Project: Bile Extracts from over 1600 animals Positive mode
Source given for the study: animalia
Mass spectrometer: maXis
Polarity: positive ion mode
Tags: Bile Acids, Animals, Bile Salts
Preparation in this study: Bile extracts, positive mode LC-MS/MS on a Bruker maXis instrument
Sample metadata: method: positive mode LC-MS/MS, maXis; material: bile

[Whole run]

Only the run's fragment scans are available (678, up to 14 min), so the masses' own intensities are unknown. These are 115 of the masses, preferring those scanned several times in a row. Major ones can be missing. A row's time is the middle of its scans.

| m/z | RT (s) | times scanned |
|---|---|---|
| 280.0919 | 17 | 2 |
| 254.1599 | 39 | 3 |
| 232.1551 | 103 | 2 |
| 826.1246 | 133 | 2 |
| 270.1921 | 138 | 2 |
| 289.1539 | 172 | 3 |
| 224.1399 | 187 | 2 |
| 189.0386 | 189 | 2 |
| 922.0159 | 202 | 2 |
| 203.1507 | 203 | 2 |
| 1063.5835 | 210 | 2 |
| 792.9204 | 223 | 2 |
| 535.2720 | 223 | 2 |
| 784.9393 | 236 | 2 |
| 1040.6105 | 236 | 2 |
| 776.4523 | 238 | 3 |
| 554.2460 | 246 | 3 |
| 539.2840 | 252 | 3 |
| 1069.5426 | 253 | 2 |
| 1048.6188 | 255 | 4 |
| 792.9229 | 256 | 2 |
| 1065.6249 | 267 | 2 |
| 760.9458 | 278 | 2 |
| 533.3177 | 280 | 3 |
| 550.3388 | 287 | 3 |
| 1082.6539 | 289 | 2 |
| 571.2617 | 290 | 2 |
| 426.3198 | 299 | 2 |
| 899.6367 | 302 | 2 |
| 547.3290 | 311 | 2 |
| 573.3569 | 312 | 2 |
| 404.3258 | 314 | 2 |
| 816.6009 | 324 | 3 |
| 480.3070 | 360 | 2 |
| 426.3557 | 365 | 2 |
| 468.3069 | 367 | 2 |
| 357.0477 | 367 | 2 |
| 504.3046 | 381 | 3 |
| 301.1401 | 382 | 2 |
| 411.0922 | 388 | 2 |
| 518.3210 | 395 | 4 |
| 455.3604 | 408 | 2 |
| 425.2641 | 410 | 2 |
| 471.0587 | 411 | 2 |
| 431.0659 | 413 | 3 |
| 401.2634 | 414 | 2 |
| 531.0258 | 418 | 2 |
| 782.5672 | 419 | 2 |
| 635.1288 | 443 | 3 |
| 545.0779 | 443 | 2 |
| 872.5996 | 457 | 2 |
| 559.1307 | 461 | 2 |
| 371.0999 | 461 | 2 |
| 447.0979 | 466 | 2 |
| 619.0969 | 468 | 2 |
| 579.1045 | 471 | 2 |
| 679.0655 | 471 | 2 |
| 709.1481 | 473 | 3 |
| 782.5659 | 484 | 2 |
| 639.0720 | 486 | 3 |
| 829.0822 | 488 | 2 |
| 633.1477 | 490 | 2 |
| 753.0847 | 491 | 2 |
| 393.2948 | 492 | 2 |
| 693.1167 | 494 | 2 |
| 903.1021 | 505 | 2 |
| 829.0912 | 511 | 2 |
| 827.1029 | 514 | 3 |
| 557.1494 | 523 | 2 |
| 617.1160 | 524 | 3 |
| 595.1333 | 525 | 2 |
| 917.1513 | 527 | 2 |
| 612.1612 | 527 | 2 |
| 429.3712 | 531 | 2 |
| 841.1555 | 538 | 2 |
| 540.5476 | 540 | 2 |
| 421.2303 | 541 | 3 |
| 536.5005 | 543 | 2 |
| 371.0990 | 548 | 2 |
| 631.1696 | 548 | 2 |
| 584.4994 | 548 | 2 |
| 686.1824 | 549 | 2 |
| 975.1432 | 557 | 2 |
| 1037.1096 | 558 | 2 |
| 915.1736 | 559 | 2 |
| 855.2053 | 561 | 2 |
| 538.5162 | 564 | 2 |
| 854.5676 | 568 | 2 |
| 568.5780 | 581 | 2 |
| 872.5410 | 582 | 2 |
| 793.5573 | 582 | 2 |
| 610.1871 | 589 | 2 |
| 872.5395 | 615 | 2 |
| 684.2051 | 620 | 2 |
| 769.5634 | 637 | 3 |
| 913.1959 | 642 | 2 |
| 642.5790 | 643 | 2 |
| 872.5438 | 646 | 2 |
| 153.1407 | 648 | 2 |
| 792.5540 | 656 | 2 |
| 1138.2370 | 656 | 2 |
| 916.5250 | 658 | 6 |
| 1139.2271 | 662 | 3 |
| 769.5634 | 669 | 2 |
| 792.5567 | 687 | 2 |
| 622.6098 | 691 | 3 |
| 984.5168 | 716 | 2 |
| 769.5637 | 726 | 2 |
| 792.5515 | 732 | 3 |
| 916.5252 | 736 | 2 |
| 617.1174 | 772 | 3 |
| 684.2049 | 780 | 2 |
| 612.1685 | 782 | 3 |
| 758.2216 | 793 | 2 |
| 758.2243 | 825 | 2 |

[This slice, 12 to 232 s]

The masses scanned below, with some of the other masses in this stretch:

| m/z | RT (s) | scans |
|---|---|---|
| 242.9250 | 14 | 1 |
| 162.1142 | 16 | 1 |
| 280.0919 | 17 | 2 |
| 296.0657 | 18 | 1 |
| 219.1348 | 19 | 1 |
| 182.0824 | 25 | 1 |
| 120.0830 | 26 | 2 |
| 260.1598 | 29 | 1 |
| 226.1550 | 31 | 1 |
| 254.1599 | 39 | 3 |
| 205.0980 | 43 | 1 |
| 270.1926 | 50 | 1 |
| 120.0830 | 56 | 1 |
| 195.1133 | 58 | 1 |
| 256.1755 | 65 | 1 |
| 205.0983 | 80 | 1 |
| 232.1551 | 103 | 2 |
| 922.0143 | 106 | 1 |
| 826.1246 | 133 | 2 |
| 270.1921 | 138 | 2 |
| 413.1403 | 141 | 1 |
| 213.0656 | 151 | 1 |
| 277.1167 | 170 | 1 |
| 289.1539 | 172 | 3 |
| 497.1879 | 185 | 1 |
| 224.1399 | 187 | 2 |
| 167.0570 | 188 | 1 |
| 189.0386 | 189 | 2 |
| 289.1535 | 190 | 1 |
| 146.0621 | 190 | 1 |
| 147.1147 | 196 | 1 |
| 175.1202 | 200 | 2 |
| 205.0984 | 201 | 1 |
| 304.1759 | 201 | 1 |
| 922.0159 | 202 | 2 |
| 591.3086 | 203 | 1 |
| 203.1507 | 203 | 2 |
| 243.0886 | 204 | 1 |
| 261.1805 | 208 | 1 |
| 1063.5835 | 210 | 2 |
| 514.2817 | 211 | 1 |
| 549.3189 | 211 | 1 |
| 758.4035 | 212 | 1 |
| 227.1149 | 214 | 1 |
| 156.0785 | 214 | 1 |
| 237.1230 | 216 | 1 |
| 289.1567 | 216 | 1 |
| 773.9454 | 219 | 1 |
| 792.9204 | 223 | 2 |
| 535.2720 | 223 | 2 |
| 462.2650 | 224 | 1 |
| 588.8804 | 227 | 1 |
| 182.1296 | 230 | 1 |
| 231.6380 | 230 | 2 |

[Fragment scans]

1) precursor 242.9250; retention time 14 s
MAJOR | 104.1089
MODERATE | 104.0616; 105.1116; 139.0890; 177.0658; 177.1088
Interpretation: Formula: undetermined. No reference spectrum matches.

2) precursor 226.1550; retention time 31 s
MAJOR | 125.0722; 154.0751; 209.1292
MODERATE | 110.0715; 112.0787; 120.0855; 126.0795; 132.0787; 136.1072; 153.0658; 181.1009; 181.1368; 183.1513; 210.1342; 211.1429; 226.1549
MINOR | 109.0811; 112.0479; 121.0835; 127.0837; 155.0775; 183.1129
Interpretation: Ion C11H20N3O2+, likely [M+H]+ of C11H19N3O2; structure open.
Structure candidates for C11H19N3O2 [M+H]+, most likely first:
  NCCCCC1NC(=O)C2CCCN2C1=O (39%)
  none of these (61%)
Peaks:
  110.0715 = C5H8N3+
  125.0722 = C6H9N2O+
  132.0787 = C4H10N3O2+
  136.1072 = C4H14N3O2+
  153.0658 = C7H9N2O2+
  183.1513 = C10H19N2O+
  209.1292 = C11H17N2O2+
  226.1549 = C11H20N3O2+ (precursor)

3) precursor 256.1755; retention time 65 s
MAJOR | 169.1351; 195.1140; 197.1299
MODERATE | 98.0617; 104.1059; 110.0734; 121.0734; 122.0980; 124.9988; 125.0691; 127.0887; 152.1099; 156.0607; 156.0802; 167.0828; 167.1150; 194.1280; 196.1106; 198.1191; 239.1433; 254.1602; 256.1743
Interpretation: Tentative composition C11H22N5O2+. Likely class: Carboxylic acids and derivatives.
Structure candidates for C11H21N5O2 [M+H]+, most likely first:
  CC(C)C1NC(=O)C(CCCNC(=N)N)NC1=O (in silico) (16%)
  none of these (84%)
Peaks:
  98.0617 = C5H8NO+
  122.0980 = C8H12N+
  127.0887 = C6H11N2O+
  167.0828 = C8H11N2O2+
  169.1351 = C9H17N2O+
  194.1280 = C10H16N3O+
  195.1140 = C10H15N2O2+
  196.1106 = C9H14N3O2+
  197.1299 = C10H17N2O2+

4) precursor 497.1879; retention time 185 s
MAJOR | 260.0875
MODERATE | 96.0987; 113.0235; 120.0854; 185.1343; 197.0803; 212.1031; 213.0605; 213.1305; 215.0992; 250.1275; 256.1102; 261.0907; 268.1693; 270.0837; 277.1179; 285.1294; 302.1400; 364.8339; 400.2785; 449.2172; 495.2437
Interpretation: [2M+Na]+ of C12H15NO4, probably N-lactoyl-phenylalanine, CC(O)C(=O)NC(Cc1ccccc1)C(=O)O. Another ion of the same compound would help confirm this.
Peaks:
  113.0235 = C5H5O3+
  185.1343 = C14H17+
  213.0605 = C6H13O8+
  213.1305 = C15H17O+
  215.0992 = C7H16N2NaO4+
  250.1275 = C10H20NO6+

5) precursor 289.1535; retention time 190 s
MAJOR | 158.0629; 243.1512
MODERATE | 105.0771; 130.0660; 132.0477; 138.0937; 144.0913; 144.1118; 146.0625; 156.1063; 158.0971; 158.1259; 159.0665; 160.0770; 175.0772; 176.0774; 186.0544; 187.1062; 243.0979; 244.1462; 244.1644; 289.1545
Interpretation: Tentative composition C16H21N2O3+.

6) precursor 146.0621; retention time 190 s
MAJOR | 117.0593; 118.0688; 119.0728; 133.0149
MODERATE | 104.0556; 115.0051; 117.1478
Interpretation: The ion is C6H12NOS+. A better scan would help confirm this. Some main peaks are unassigned, so the spectrum may be mixed.

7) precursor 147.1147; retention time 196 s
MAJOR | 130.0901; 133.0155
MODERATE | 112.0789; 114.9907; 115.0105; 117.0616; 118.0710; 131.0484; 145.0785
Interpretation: Precursor loses NH3 to 130.0901, H2O + NH3 to 112.0789. Formula: undetermined. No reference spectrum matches.

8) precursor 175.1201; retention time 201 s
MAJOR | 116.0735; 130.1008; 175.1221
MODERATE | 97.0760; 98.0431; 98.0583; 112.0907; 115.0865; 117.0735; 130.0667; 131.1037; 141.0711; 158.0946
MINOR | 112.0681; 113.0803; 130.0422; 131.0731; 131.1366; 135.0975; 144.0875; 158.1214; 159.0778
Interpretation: Precursor loses NH3 to 158.0946, CH3NO to 130.1008. Low-mass fragments fit 115.0865 C5H11N2O+. Formula: undetermined. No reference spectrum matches.

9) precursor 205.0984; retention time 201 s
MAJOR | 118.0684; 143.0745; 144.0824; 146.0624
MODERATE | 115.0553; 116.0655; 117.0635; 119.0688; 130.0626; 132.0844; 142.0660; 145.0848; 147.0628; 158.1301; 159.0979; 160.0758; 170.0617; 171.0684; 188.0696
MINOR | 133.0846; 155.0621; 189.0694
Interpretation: [M+H]+ of C11H12N2O2, probably Tryptophan, NC(Cc1c[nH]c2ccccc12)C(=O)O.
Structure candidates for C11H12N2O2 [M+H]+, most likely first:
  Tryptophan, NC(Cc1c[nH]c2ccccc12)C(=O)O (70%)
  none of these (30%)
Peaks:
  115.0553 = C9H7+
  142.0660 = C10H8N+
  144.0824 = C10H10N+
  146.0624 = C9H8NO+
  155.0621 = C10H7N2+
  160.0758 = C10H10NO+
  170.0617 = C11H8NO+
  188.0696 = C11H10NO2+

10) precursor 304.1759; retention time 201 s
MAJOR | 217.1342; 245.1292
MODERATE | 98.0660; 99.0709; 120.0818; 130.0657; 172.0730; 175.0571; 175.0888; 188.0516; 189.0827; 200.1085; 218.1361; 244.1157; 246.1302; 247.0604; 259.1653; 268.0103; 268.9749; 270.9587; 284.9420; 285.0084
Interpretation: Tentative composition C15H22N5O2+.
Structure candidates for C15H21N5O2 [M+H]+, most likely first:
  N=C(N)NCCCC1NC(=O)C(Cc2ccccc2)NC1=O (44%)
  none of these (56%)
Peaks:
  120.0818 = C8H10N+
  130.0657 = C9H8N+
  175.0888 = C10H11N2O+
  200.1085 = C13H14NO+
  217.1342 = C13H17N2O+
  245.1292 = C14H17N2O2+

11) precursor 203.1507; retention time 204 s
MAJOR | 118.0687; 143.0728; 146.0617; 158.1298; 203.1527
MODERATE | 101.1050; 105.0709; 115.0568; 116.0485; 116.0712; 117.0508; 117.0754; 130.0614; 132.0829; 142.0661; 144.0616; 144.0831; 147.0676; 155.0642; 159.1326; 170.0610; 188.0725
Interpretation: Precursor loses CH3NO to 158.1298. Low-mass fragments fit 116.0712 C5H10NO2+. Formula: undetermined. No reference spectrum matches.

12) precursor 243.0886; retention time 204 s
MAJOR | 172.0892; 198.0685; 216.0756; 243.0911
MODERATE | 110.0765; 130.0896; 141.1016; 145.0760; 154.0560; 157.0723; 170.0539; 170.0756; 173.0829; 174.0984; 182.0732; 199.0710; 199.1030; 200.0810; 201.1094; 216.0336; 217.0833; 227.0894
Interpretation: Tentatively lumichrome, Cc1cc2nc3[nH]c(=O)[nH]c(=O)c3nc2cc1C (C12H10N4O2, [M+H]+). Likely class: Pteridines and derivatives.
Structure candidates for C12H10N4O2 [M+H]+, most likely first:
  lumichrome, Cc1cc2nc3[nH]c(=O)[nH]c(=O)c3nc2cc1C (58%)
  none of these (42%)
Peaks:
  145.0760 = C9H9N2+
  172.0892 = C10H10N3+
  173.0829 = C9H9N4+
  182.0732 = C11H8N3+
  198.0685 = C11H8N3O+
  200.0810 = C11H10N3O+
  216.0756 = C11H10N3O2+
  243.0911 = C12H11N4O2+ (precursor)

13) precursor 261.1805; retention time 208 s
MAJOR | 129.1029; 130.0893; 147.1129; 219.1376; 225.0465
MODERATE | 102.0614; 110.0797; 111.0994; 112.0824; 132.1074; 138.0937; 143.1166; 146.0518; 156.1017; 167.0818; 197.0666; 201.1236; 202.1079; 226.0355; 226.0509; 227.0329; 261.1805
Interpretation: Tentative composition C12H25N2O4+. Some main peaks are unassigned, so the spectrum may be mixed.

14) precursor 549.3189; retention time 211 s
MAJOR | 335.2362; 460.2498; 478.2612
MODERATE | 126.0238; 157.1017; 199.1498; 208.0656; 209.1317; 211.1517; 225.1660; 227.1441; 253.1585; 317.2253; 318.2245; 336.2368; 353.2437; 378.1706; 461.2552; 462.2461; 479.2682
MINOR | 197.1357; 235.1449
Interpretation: Tentative composition C26H49N2O8S+. Another ion of the same compound would help confirm this.
Peaks:
  126.0238 = C2H8NO3S+
  157.1017 = C12H13+
  197.1357 = C12H21S+
  199.1498 = C15H19+
  208.0656 = C7H14NO4S+
  211.1517 = C13H23S+
  227.1441 = C16H19O+
  235.1449 = C13H19N2O2+
  317.2253 = C16H33N2O2S+
  353.2437 = C19H33N2O4+
  460.2498 = C26H38NO4S+
  478.2612 = C26H40NO5S+
  479.2682 = C23H43O8S+

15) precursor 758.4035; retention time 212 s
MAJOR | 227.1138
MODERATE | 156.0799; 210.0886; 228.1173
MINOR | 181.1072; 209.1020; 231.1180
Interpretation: Tentative composition C37H56N7O10+. A better scan would help confirm this.
Peaks:
  156.0799 = C11H10N+
  210.0886 = C9H12N3O3+

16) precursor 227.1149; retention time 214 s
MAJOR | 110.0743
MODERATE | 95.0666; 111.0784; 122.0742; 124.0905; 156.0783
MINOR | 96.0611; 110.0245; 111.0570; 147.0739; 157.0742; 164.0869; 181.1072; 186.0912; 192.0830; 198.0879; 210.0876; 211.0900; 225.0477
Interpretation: Tentative composition C9H15N4O3+. A better scan would help confirm this.
Peaks:
  156.0783 = C6H10N3O2+

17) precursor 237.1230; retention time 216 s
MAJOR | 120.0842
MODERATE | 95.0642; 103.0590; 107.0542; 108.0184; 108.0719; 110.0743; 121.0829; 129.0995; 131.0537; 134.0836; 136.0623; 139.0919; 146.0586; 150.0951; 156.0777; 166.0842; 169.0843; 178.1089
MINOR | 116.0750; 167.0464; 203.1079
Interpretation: Ion C12H17N2O3+, likely [M+H]+ of C12H16N2O3; structure open. Some main peaks are unassigned, so the spectrum may be mixed.

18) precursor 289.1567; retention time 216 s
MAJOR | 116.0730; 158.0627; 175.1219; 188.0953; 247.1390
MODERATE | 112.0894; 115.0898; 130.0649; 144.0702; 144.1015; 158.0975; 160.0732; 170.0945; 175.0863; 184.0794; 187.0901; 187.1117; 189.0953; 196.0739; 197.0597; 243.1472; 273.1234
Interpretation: Tentative composition C16H21N2O3+. A better scan would help confirm this.
Peaks:
  116.0730 = C5H10NO2+
  130.0649 = C9H8N+
  144.1015 = C7H14NO2+
  158.0975 = C11H12N+
  175.0863 = C10H11N2O+
  175.1219 = C11H15N2+
  187.1117 = C13H15O+
  197.0597 = C13H9O2+
  273.1234 = C15H17N2O3+

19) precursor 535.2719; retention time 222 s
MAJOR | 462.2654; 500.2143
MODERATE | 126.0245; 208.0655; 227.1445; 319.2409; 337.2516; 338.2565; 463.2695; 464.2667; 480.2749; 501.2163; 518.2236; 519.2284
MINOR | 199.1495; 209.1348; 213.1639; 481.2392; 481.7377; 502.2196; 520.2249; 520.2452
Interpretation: The ion is C27H44NaO7S+. Another ion of the same compound would help confirm this.

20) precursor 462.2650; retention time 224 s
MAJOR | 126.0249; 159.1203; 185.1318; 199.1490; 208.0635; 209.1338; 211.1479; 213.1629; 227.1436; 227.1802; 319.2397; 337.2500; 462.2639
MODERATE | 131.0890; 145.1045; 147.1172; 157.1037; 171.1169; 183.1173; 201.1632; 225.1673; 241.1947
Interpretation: Tentative composition C26H40NO4S+.
Peaks:
  131.0890 = C7H15S+
  145.1045 = C8H17S+
  147.1172 = C11H15+
  157.1037 = C9H17S+
  159.1203 = C9H19S+
  171.1169 = C13H15+
  183.1173 = C14H15+
  185.1318 = C14H17+
  199.1490 = C15H19+
  201.1632 = C15H21+
  209.1338 = C16H17+
  211.1479 = C16H19+
  213.1629 = C16H21+
  227.1436 = C16H19O+
  227.1802 = C17H23+
  241.1947 = C18H25+
  319.2397 = C24H31+
  337.2500 = C24H33O+
  462.2639 = C26H40NO4S+ (precursor)

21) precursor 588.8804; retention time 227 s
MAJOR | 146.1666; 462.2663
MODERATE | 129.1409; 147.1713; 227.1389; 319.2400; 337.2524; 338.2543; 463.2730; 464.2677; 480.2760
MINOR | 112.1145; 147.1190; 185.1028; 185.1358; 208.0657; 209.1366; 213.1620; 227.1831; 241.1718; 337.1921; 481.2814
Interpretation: Low-mass fragments fit 146.1666 C7H20N3+, 129.1409 C7H17N2+. Formula: undetermined. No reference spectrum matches.

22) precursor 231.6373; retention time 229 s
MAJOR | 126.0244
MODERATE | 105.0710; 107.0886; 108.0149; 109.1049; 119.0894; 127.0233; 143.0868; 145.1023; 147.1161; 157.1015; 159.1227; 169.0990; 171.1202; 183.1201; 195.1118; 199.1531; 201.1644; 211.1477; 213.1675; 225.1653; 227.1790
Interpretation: Formula: undetermined. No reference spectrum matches.

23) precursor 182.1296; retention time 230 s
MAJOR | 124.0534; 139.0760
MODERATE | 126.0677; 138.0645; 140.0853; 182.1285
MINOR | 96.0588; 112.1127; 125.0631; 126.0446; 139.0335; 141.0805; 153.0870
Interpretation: Ion C9H16N3O+, likely [M+H]+ of C9H15N3O; structure open. A better scan would help confirm this.
Peaks:
  126.0677 = C5H8N3O+
  182.1285 = C9H16N3O+ (precursor)

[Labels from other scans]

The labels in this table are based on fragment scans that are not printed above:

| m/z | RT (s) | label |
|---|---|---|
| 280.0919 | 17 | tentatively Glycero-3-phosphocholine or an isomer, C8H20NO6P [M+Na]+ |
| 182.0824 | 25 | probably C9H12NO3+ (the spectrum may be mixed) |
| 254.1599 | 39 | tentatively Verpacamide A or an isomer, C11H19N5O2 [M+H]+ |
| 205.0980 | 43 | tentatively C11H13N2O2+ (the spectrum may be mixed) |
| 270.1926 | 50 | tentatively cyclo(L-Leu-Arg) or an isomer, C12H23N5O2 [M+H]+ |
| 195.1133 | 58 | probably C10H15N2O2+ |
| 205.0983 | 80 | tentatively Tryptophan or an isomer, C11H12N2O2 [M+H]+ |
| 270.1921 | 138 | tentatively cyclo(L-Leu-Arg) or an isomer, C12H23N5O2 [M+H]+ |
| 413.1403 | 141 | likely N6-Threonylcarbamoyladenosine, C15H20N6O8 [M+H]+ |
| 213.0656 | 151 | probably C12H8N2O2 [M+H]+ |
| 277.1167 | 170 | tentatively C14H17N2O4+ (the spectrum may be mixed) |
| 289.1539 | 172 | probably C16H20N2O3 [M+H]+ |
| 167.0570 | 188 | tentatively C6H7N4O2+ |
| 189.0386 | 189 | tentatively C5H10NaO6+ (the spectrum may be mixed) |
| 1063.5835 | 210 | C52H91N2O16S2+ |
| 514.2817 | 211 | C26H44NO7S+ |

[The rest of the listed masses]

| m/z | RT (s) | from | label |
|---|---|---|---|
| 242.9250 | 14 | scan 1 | unlabelled |
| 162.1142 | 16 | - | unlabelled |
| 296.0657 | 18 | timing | probably [M+K]+ of the molecule that gives 280.0919 (tentatively Glycero-3-phosphocholine or an isomer) |
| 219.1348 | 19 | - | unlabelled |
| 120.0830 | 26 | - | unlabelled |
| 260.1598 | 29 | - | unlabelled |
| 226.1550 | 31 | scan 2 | probably C11H19N3O2 [M+H]+ |
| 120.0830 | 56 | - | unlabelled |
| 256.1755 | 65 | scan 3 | tentatively C11H22N5O2+ |
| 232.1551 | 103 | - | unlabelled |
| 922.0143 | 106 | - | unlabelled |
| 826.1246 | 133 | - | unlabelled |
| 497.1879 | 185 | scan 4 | likely N-lactoyl-phenylalanine, C12H15NO4 [2M+Na]+ |
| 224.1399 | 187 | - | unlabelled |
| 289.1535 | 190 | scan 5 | tentatively C16H21N2O3+ |
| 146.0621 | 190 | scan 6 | probably C6H12NOS+ (the spectrum may be mixed) |
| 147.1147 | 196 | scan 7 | unlabelled |
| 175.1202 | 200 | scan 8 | unlabelled |
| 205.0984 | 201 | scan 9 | likely Tryptophan, C11H12N2O2 [M+H]+ |
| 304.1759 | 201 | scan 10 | tentatively C15H22N5O2+ |
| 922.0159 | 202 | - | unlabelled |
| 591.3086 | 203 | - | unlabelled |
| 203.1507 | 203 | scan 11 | unlabelled |
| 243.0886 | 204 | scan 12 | tentatively lumichrome, C12H10N4O2 [M+H]+ |
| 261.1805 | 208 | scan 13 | tentatively C12H25N2O4+ (the spectrum may be mixed) |
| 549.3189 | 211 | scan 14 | tentatively C26H49N2O8S+ |
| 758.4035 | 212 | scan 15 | tentatively C37H56N7O10+ |
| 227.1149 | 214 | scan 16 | tentatively C9H15N4O3+ |
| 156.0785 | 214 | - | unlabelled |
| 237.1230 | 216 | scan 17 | probably C12H16N2O3 [M+H]+ (the spectrum may be mixed) |
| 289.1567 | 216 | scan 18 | tentatively C16H21N2O3+ |
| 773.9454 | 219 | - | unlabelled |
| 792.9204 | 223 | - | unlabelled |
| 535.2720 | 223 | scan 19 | probably C27H44NaO7S+ |
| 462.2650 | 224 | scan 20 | tentatively C26H40NO4S+ |
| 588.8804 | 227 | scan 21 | unlabelled |
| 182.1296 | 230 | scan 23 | probably C9H15N3O [M+H]+ |
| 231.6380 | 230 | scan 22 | unlabelled |

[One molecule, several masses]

- At 17 s, 2 masses probably come from one molecule, tentatively Glycero-3-phosphocholine or an isomer (C8H20NO6P): 280.0919 [M+Na]+ and 296.0657 [M+K]+.